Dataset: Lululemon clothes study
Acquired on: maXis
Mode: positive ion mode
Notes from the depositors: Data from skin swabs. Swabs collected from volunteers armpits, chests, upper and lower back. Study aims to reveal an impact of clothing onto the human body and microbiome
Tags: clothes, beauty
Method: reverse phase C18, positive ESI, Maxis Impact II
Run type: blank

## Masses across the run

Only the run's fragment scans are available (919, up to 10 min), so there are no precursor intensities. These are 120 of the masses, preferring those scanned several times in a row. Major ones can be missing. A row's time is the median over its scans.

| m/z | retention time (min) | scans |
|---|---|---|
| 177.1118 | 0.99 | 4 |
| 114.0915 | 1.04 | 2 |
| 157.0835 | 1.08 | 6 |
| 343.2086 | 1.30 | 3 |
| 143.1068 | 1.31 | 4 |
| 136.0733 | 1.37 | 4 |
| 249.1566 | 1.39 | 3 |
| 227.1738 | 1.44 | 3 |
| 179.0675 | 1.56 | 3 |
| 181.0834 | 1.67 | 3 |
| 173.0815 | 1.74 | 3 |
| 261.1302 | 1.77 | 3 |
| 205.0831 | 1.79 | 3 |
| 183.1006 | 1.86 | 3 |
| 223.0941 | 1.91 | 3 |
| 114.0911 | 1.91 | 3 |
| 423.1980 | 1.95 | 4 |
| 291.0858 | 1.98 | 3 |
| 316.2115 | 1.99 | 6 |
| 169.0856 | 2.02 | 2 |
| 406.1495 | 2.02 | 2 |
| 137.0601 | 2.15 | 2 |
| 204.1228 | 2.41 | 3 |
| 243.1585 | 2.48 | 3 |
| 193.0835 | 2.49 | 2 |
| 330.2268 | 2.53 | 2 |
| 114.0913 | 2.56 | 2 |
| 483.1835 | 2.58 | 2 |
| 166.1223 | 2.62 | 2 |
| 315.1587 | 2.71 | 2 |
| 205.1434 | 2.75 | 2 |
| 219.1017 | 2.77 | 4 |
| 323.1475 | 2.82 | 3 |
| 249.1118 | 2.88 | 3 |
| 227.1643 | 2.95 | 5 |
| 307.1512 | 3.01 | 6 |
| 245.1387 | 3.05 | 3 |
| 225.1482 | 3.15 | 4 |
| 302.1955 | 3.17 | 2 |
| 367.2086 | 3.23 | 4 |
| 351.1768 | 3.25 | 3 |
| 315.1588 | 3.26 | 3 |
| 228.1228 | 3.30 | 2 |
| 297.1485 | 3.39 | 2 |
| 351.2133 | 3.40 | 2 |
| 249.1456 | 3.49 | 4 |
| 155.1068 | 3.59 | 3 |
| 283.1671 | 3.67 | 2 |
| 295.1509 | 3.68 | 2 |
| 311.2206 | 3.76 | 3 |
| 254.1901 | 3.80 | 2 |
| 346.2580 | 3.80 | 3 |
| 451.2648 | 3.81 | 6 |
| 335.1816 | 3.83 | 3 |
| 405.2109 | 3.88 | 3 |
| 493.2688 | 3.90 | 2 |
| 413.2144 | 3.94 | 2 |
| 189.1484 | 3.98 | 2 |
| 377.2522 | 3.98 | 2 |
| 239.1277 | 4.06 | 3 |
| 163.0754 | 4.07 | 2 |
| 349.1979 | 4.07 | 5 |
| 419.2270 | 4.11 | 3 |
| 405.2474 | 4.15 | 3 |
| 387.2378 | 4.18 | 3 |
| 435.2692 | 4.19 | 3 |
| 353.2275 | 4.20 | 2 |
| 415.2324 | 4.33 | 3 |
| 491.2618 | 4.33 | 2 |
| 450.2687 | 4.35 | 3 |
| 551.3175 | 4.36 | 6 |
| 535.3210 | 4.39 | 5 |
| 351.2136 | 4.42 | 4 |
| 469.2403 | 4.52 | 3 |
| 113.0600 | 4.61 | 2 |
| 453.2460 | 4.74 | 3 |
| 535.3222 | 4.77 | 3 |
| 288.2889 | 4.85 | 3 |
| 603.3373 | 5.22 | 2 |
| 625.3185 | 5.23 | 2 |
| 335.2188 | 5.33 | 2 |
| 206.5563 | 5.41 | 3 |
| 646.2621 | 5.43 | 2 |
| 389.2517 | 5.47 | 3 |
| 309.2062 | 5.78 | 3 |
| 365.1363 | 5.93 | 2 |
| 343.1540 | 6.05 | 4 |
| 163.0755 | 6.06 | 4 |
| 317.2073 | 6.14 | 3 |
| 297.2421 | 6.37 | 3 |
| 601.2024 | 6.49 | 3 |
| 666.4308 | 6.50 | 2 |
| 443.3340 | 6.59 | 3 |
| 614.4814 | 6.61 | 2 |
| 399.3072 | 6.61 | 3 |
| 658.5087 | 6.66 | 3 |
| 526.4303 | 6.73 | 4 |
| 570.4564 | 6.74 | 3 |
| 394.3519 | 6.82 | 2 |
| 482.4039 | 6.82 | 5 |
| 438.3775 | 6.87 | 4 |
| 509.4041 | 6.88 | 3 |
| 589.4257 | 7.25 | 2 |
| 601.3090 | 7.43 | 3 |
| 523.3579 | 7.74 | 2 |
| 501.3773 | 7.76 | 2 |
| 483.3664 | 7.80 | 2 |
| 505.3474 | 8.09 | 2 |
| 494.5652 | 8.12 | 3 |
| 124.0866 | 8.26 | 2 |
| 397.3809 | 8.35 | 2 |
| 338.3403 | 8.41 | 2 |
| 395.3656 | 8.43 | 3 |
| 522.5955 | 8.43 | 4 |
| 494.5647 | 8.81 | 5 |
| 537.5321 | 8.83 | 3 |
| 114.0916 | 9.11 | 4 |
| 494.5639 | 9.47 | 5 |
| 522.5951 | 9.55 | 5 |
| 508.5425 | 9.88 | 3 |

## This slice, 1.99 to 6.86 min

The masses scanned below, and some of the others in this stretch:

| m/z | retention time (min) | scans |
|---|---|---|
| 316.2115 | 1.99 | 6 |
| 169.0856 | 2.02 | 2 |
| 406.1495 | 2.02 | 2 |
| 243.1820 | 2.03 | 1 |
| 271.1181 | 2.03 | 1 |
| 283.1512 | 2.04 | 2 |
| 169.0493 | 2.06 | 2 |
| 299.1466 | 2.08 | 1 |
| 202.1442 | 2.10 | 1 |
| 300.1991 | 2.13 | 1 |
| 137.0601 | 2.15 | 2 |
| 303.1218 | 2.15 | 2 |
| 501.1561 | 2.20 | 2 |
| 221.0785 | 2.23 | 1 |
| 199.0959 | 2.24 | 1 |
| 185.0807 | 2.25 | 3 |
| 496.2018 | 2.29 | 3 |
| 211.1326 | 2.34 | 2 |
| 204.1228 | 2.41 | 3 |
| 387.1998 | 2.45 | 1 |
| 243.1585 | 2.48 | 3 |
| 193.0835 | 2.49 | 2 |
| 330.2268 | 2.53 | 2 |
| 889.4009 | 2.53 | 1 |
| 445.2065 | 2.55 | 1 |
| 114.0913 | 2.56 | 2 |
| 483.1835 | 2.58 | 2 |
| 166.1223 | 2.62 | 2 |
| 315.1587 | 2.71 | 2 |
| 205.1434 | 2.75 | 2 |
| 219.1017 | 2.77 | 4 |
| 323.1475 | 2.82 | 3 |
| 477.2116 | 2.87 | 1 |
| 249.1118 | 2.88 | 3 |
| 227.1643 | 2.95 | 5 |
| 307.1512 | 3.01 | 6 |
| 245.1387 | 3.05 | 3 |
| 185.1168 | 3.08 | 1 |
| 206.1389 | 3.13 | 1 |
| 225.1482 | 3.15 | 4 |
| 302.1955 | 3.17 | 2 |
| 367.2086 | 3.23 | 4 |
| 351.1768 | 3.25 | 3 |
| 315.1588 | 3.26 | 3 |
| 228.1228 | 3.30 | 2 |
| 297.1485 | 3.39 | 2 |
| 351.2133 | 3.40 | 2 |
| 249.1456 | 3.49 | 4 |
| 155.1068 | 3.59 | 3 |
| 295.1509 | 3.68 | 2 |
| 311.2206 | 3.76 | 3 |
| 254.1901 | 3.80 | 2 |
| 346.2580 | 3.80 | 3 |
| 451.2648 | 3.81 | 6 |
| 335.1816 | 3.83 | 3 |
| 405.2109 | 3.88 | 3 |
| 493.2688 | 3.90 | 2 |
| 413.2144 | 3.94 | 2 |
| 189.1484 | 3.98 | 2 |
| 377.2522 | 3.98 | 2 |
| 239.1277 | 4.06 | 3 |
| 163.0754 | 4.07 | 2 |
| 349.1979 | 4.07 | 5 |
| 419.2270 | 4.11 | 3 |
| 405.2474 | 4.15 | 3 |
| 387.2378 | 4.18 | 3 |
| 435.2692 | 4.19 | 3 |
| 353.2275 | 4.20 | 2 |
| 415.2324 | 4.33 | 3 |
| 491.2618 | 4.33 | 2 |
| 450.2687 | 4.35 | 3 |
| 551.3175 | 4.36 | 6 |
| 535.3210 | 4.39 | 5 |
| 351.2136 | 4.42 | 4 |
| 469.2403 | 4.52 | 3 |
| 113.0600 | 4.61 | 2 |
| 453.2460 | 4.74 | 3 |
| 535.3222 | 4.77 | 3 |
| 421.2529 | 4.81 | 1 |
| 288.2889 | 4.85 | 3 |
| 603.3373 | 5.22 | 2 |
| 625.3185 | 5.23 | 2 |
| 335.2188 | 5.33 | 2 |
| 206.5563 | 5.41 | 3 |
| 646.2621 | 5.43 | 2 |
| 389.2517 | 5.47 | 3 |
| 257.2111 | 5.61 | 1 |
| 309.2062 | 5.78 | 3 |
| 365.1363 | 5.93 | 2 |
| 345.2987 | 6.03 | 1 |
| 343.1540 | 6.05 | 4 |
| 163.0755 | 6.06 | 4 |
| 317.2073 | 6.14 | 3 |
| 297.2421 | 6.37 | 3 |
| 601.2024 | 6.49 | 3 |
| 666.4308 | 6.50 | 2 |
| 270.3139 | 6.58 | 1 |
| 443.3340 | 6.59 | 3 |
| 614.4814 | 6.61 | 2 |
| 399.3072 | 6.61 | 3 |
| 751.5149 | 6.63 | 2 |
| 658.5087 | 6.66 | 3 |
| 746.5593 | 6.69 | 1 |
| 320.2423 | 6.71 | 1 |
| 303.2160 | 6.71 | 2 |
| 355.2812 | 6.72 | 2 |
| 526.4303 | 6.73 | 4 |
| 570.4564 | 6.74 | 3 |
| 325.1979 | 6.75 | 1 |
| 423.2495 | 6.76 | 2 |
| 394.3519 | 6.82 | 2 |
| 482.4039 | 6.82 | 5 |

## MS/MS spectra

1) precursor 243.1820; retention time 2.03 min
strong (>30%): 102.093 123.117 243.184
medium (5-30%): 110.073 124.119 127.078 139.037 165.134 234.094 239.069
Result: Mass differences fit C6H6 to 165.134. Small ions: 102.093 C5H12NO+. Formula candidates: C11H23N4O2+, score 0.09.

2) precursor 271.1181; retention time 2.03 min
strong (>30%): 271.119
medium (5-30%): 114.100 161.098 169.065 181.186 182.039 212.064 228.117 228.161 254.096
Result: No confident match or formula.

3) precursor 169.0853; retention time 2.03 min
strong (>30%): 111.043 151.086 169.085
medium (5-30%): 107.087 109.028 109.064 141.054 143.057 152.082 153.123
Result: Ion formula probably C9H13O3+.
Annotated peaks:
107.087: C8H11+ (CH2O3 lost)
109.028: C6H5O2+ (C3H8O lost)
109.064: C7H9O+ (C2H4O2 lost)
111.043: C6H7O2+ (C3H6O lost)
141.054: C7H9O3+ (C2H4 lost)
169.085: precursor
Structure candidates for C9H12O3 [M+H]+, most likely first:
0.13 4-(3-oxobutyl)-4H-pyran-3-one, CC(=O)CCC1C=COCC1=O
0.07 3-methyl-2-(3-oxobutyl)-2H-furan-5-one, CC(=O)CCC1OC(=O)C=C1C
0.07 methylhexahydrophthalic anhydride, CC12CCCCC1C(=O)OC2=O
0.73 none of these

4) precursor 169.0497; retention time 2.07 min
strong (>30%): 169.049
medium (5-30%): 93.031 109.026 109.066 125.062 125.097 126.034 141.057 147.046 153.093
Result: Ion formula probably C8H9O4+.

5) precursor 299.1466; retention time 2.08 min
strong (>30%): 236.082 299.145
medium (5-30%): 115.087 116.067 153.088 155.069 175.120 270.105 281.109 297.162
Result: Mass differences fit C6H10O4 to 153.088. Small ions: 115.087 C5H11N2O+.

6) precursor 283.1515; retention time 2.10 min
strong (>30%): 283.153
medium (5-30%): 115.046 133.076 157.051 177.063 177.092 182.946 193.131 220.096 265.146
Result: Ion formula probably C15H23O5+. A better scan would help confirm this.

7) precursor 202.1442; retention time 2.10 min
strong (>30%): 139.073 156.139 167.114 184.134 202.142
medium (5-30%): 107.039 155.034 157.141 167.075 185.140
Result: The ion is C10H20NO3+.

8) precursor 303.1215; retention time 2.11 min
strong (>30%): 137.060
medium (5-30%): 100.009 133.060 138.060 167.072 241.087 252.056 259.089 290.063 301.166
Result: Ion formula probably C17H19O5+.
Annotated peaks:
137.060: C8H9O2+
167.072: C9H11O3+
241.087: C15H13O3+ (C2H6O2 lost)

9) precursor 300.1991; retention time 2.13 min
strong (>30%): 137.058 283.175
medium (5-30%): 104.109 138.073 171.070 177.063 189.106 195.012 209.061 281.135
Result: Ion formula probably C12H30NO7+. A better scan would help confirm this. Much of the strong signal is not assigned to this ion.

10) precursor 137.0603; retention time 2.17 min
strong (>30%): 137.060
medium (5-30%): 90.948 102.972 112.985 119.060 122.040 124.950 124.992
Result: Ion formula probably C8H9O2+. A better scan would help confirm this. Much of the strong signal is not assigned to this ion.

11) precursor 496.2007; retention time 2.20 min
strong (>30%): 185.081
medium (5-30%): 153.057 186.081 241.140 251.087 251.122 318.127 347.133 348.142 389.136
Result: Ion C20H34NO13+, likely [M+NH4]+ of C20H30O13; structure open.
Annotated peaks:
185.081: C9H13O4+
347.133: C15H23O9+
348.142: C18H22NO6+

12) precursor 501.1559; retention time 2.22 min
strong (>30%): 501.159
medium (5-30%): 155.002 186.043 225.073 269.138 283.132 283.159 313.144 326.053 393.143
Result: Ion C20H30NaO13+, likely [M+Na]+ of C20H30O13; structure open. This ion alone may not settle the call.
Annotated peaks:
393.143: C16H25O11+
501.159: precursor

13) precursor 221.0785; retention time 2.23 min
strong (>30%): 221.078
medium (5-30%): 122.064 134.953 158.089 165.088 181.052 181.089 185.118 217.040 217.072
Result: The ion is C10H14NaO4+. This ion alone may not settle the call.

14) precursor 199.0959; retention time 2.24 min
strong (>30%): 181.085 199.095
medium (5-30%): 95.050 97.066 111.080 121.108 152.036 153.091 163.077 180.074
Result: Ion C10H15O4+, likely [M+H]+ of C10H14O4; structure open.
Annotated peaks:
95.050: C6H7O+
97.066: C6H9O+
111.080: C7H11O+ (C3H4O3 lost)
153.091: C9H13O2+ (CH2O2 lost)
163.077: C10H11O2+ (2 H2O lost)
181.085: C10H13O3+ (H2O lost)
199.095: precursor

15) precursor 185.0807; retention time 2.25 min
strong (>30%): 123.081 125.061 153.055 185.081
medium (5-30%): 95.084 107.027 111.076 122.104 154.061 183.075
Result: Ion C9H13O4+, likely [M+H]+ of C9H12O4; structure open.
Annotated peaks:
95.084: C7H11+ (C2H2O4 lost)
123.081: C8H11O+ (CH2O3 lost)
125.061: C7H9O2+ (C2H4O2 lost)
153.055: C8H9O3+ (CH4O lost)
Structure candidates for C9H12O4 [M+H]+, most likely first:
0.08 3,4,5-Trimethoxyphenol, COc1cc(O)cc(OC)c1OC
0.04 2,3-dimethoxy-5-methylcyclohex-2-ene-1,4-dione, COC1=C(OC)C(=O)C(C)CC1=O
0.88 none of these

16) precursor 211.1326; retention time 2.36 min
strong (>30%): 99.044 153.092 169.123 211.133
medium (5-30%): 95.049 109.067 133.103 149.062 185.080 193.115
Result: The ion is C12H19O3+.
Annotated peaks:
95.049: C6H7O+
99.044: C5H7O2+
133.103: C10H13+ (C2H6O3 lost)
153.092: C9H13O2+ (C3H6O lost)
169.123: C10H17O2+ (C2H2O lost)
211.133: precursor
Structure candidates for C12H18O3 [M+H]+, most likely first:
0.14 3-[(E)-oct-1-enyl]oxolane-2,5-dione, CCCCCCC=CC1CC(=O)OC1=O
0.86 none of these

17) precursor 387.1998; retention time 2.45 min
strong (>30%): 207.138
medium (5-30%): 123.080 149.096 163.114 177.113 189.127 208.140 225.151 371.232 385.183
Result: Ion C19H31O8+, likely [M+H]+ of C19H30O8; structure open.
Annotated peaks:
123.080: C8H11O+
149.096: C10H13O+
163.114: C11H15O+
177.113: C8H17O4+
189.127: C13H17O+
207.138: C13H19O2+
225.151: C13H21O3+

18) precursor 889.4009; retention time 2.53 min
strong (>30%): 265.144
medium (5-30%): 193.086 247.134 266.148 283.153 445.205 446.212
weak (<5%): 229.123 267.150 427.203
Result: Ion formula probably C42H65O20+.
Annotated peaks:
193.086: C11H13O3+
247.134: C15H19O3+
265.144: C15H21O4+
283.153: C15H23O5+

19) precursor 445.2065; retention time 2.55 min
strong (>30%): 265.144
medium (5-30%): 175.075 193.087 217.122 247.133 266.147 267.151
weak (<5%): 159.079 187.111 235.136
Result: [M+H]+ of C21H32O10; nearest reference CC(C=CC1(O)C2(C)COC1(C)CC(OC1OC(CO)C(O)C(O)C1O)C2)=CC(=O)O, or a close isomer. Class: Prenol lipids.
Annotated peaks:
175.075: C11H11O2+
187.111: C13H15O+
193.087: C11H13O3+
217.122: C14H17O2+
247.133: C15H19O3+
265.144: C15H21O4+

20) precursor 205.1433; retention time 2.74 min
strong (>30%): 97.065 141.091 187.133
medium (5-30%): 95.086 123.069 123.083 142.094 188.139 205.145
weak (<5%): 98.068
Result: Ion C10H21O4+, likely [M+H]+ of C10H20O4; structure open.
Annotated peaks:
95.086: C7H11+
97.065: C6H9O+
141.091: C8H13O2+
187.133: C10H19O3+ (H2O lost)
205.145: precursor

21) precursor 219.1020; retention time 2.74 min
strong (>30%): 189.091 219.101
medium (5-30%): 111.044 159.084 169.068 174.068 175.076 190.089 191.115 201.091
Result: The ion is C13H15O3+.
Annotated peaks:
111.044: C6H7O2+
175.076: C11H11O2+ (C2H4O lost)
189.091: C12H13O2+ (CH2O lost)
201.091: C13H13O2+ (H2O lost)
219.101: precursor

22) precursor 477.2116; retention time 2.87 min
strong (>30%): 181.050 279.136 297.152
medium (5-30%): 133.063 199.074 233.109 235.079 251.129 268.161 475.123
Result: Mass differences fit C6H12O6 to 297.152.

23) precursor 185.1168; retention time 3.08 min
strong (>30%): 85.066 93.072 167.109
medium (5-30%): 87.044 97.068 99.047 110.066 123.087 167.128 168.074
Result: Ion C10H17O3+, likely [M+H]+ of C10H16O3; structure open.
Annotated peaks:
85.066: C5H9O+
87.044: C4H7O2+ (C6H10O lost)
93.072: C7H9+ (C3H8O3 lost)
167.109: C10H15O2+ (H2O lost)

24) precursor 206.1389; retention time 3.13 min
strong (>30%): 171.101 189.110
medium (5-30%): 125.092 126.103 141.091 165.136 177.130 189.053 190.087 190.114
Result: The ion is C9H20NO4+.
Annotated peaks:
141.091: C8H13O2+
171.101: C9H15O3+ (H2O + NH3 lost)
189.110: C9H17O4+ (NH3 lost)

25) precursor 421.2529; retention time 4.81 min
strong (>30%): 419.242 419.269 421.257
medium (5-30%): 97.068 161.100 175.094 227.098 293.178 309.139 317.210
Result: Unknown.

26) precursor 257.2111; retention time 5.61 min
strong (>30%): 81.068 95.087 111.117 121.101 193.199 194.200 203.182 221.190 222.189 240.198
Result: The ion is C15H29O3+.
Annotated peaks:
81.068: C6H9+
95.087: C7H11+
111.117: C8H15+
121.101: C9H13+
203.182: C15H23+ (3 H2O lost)
221.190: C15H25O+ (2 H2O lost)

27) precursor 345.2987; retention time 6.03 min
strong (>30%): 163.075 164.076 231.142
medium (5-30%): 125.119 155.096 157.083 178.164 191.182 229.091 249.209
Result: No confident match or formula.

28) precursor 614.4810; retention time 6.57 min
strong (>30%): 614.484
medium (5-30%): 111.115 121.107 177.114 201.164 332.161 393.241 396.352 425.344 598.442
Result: The ion is C31H68NO10+. A better scan would help confirm this.

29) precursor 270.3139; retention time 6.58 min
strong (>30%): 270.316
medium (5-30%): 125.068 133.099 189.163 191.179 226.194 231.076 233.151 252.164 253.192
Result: Ion formula probably C18H40N+. A better scan would help confirm this. Much of the strong signal is not assigned to this ion.

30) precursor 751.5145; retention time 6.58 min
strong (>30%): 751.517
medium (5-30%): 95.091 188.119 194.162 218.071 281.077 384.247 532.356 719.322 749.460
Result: Ion formula probably C37H76NaO13+. This ion alone may not settle the call.

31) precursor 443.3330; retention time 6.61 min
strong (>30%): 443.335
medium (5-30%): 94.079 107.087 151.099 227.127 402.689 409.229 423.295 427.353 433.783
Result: Ion formula probably C23H48NaO6+. This ion alone may not settle the call.

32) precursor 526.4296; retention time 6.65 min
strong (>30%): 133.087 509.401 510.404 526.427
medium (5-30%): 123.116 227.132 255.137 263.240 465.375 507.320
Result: Ion formula probably C27H60NO8+. A better scan would help confirm this.

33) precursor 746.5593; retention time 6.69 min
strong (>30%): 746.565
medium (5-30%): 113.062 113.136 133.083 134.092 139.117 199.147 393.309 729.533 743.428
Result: Ion formula probably C37H80NO13+. A better scan would help confirm this.

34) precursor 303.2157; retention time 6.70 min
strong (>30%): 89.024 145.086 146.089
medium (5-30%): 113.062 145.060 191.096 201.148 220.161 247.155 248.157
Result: Ion formula probably C16H31O5+.
Annotated peaks:
89.024: C3H5O3+
145.086: C7H13O3+
201.148: C11H21O3+
247.155: C12H23O5+ (C4H8 lost)

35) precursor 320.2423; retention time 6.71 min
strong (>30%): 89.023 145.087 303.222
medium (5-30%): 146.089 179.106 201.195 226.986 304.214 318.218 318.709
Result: Ion formula probably C16H34NO5+. Much of the strong signal is not assigned to this ion.

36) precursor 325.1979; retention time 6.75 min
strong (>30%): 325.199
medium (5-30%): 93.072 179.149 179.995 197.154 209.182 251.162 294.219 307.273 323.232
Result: The ion is C16H30NaO5+. This ion alone may not settle the call.

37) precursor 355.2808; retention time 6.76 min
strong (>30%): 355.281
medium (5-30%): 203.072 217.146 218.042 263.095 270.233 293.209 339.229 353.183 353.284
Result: Ion formula probably C21H39O4+. A better scan would help confirm this.

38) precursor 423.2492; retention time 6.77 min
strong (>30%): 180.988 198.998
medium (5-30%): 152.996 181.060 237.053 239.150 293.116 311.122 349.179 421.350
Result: Ion C20H40O7P+, likely [M+H]+ of C20H39O7P; structure open.
Annotated peaks:
152.996: C3H6O5P+
180.988: C4H6O6P+
198.998: C4H8O7P+
237.053: C8H14O6P+
293.116: C12H22O6P+
349.179: C16H30O6P+ (C4H10O lost)
Structure candidates for C20H39O7P [M+H]+, most likely first:
0.38 dibutyl 2-dibutoxyphosphorylbutanedioate, CCCCOC(=O)CC(C(=O)OCCCC)P(=O)(OCCCC)OCCCC
0.05 4-[bis(2-ethylhexoxy)phosphoryloxy]-3-oxobutanoic acid, CCCCC(CC)COP(=O)(OCC(=O)CC(=O)O)OCC(CC)CCCC
0.05 (1,4-dioctoxy-1,4-dioxobutan-2-yl)phosphonic acid, CCCCCCCCOC(=O)CC(C(=O)OCCCCCCCC)P(=O)(O)O
0.03 2-dioctoxyphosphorylbutanedioic acid, CCCCCCCCOP(=O)(OCCCCCCCC)C(CC(=O)O)C(=O)O
0.49 none of these

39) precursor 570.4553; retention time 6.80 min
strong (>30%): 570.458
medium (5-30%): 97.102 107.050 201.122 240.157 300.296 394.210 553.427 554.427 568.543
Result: Ion formula probably C29H64NO9+. A better scan would help confirm this.

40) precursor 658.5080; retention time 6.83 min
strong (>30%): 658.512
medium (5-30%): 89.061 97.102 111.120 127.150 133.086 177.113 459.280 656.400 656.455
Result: Ion formula probably C33H72NO11+.
Annotated peaks:
89.061: C4H9O2+
97.102: C7H13+
133.086: C6H13O3+
177.113: C8H17O4+
459.280: C20H43O11+
658.512: precursor

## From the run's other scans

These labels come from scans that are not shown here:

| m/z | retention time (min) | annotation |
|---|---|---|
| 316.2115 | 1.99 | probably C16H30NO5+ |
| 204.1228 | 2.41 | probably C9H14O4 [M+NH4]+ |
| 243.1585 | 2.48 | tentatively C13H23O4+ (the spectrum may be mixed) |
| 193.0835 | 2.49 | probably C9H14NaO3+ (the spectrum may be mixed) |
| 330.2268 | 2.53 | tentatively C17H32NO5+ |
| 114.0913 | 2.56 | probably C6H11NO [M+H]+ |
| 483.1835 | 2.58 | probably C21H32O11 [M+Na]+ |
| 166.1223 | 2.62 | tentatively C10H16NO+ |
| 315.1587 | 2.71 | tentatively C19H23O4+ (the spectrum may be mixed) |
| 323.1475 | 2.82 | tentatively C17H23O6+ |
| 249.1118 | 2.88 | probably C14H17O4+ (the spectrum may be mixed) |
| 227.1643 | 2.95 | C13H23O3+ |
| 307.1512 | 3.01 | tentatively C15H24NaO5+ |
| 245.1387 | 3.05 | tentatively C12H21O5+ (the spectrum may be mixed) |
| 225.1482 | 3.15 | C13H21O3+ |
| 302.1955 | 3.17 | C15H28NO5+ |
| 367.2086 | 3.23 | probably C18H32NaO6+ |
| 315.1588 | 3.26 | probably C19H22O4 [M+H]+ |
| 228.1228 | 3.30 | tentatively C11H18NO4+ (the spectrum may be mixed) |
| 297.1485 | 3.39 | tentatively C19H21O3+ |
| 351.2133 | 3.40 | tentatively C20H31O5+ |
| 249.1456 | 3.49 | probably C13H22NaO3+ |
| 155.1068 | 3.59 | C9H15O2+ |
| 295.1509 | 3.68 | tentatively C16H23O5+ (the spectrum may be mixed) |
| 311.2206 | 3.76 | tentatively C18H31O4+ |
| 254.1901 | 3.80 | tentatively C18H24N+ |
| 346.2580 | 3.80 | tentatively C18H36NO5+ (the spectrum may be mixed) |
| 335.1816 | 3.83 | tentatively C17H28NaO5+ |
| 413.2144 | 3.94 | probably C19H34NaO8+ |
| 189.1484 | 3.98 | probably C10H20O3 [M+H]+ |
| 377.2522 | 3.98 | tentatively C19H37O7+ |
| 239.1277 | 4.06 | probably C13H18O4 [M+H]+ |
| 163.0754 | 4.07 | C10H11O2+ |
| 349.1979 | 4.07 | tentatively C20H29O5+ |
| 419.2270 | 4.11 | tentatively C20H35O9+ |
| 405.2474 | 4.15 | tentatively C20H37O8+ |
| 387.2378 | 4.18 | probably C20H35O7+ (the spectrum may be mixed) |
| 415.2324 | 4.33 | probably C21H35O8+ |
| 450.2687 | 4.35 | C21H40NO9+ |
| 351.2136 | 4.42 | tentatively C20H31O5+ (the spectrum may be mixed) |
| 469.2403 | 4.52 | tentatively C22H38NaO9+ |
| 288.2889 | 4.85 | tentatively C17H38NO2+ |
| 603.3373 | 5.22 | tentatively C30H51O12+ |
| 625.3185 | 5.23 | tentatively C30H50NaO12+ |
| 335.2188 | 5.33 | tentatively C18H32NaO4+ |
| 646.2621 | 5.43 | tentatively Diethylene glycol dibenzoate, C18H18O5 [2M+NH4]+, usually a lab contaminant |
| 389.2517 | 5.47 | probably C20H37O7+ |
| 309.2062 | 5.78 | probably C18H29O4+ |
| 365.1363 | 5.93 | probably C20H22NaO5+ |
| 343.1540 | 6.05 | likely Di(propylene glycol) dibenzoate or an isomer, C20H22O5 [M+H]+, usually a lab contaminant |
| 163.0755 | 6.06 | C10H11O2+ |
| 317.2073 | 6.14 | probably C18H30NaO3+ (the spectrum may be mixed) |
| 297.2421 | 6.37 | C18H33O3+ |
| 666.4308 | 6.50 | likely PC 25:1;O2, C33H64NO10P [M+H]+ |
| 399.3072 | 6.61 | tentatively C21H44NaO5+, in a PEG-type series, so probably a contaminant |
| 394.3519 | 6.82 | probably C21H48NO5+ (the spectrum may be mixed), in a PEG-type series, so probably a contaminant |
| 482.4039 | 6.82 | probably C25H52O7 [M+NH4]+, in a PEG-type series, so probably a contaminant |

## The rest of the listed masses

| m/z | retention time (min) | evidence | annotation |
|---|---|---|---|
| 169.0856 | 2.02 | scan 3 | tentatively C9H13O3+ |
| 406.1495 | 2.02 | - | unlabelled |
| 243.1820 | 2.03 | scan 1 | unlabelled |
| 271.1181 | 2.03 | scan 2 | unlabelled |
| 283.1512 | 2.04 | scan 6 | tentatively C15H23O5+ |
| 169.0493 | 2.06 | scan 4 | tentatively C8H9O4+ |
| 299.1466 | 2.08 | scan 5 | unlabelled |
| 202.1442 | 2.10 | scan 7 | probably C10H20NO3+ |
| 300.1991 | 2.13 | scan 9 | tentatively C12H30NO7+ (the spectrum may be mixed) |
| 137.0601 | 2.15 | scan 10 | tentatively C8H9O2+ (the spectrum may be mixed) |
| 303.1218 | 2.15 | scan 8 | tentatively C17H19O5+ |
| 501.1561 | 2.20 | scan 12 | probably C20H30O13 [M+Na]+ |
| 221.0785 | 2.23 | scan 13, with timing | probably [M+Na]+ of the molecule that gives 199.0959 (C10H14O4) |
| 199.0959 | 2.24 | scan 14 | probably C10H14O4 [M+H]+ |
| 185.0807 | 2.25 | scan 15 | probably C9H12O4 [M+H]+ |
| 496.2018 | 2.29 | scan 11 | probably C20H30O13 [M+NH4]+ |
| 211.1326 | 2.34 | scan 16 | C12H19O3+ |
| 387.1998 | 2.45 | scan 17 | probably C19H30O8 [M+H]+ |
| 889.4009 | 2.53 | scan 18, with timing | probably [2M+H]+ of the molecule that gives 445.2065 (C21H32O10) |
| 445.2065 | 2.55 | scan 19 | tentatively CC(C=CC1(O)C2(C)COC1(C)CC(OC1OC(CO)C(O)C(O)C1O)C2)=CC(=O)O or an isomer, C21H32O10 [M+H]+ |
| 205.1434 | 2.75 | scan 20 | probably C10H20O4 [M+H]+ |
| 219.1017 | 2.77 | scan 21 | C13H15O3+ |
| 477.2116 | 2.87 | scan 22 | unlabelled |
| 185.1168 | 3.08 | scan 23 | probably C10H16O3 [M+H]+ |
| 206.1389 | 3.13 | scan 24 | C9H20NO4+ |
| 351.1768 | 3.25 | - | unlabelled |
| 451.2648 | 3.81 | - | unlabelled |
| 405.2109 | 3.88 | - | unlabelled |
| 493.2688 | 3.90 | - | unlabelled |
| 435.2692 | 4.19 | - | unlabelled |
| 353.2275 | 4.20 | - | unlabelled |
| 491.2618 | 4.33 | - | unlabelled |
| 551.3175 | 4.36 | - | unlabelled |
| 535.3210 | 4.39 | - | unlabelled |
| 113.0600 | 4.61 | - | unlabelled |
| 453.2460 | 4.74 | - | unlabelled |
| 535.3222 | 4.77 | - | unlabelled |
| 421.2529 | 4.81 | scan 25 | unlabelled |
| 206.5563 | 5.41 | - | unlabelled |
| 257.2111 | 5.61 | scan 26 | C15H29O3+ |
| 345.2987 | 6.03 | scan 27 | unlabelled |
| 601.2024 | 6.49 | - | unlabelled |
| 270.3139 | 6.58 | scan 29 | tentatively C18H40N+ (the spectrum may be mixed) |
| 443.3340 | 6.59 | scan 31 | tentatively C23H48NaO6+, in a PEG-type series, so probably a contaminant |
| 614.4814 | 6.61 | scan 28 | probably C31H68NO10+, in a PEG-type series, so probably a contaminant |
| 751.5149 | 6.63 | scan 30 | tentatively C37H76NaO13+ |
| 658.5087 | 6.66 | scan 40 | tentatively C33H72NO11+, in a PEG-type series, so probably a contaminant |
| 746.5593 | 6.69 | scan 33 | tentatively C37H80NO13+ |
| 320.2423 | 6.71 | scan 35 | tentatively C16H34NO5+ (the spectrum may be mixed) |
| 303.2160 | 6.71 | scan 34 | tentatively C16H31O5+ |
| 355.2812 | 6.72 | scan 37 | tentatively C21H39O4+, in a PEG-type series, so probably a contaminant |
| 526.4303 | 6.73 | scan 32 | tentatively C27H60NO8+, in a PEG-type series, so probably a contaminant |
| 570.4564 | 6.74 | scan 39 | tentatively C29H64NO9+, in a PEG-type series, so probably a contaminant |
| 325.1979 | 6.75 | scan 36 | probably C16H30NaO5+ |
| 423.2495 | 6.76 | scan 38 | probably C20H39O7P [M+H]+ |

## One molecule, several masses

- At 2.24 min, 2 masses probably come from one molecule, C10H14O4: 199.0959 [M+H]+ and 221.0785 [M+Na]+.
- At 2.55 min, 2 masses probably come from one molecule, tentatively CC(C=CC1(O)C2(C)COC1(C)CC(OC1OC(CO)C(O)C(O)C1O)C2)=CC(=O)O or an isomer (C21H32O10): 445.2065 [M+H]+ and 889.4009 [2M+H]+.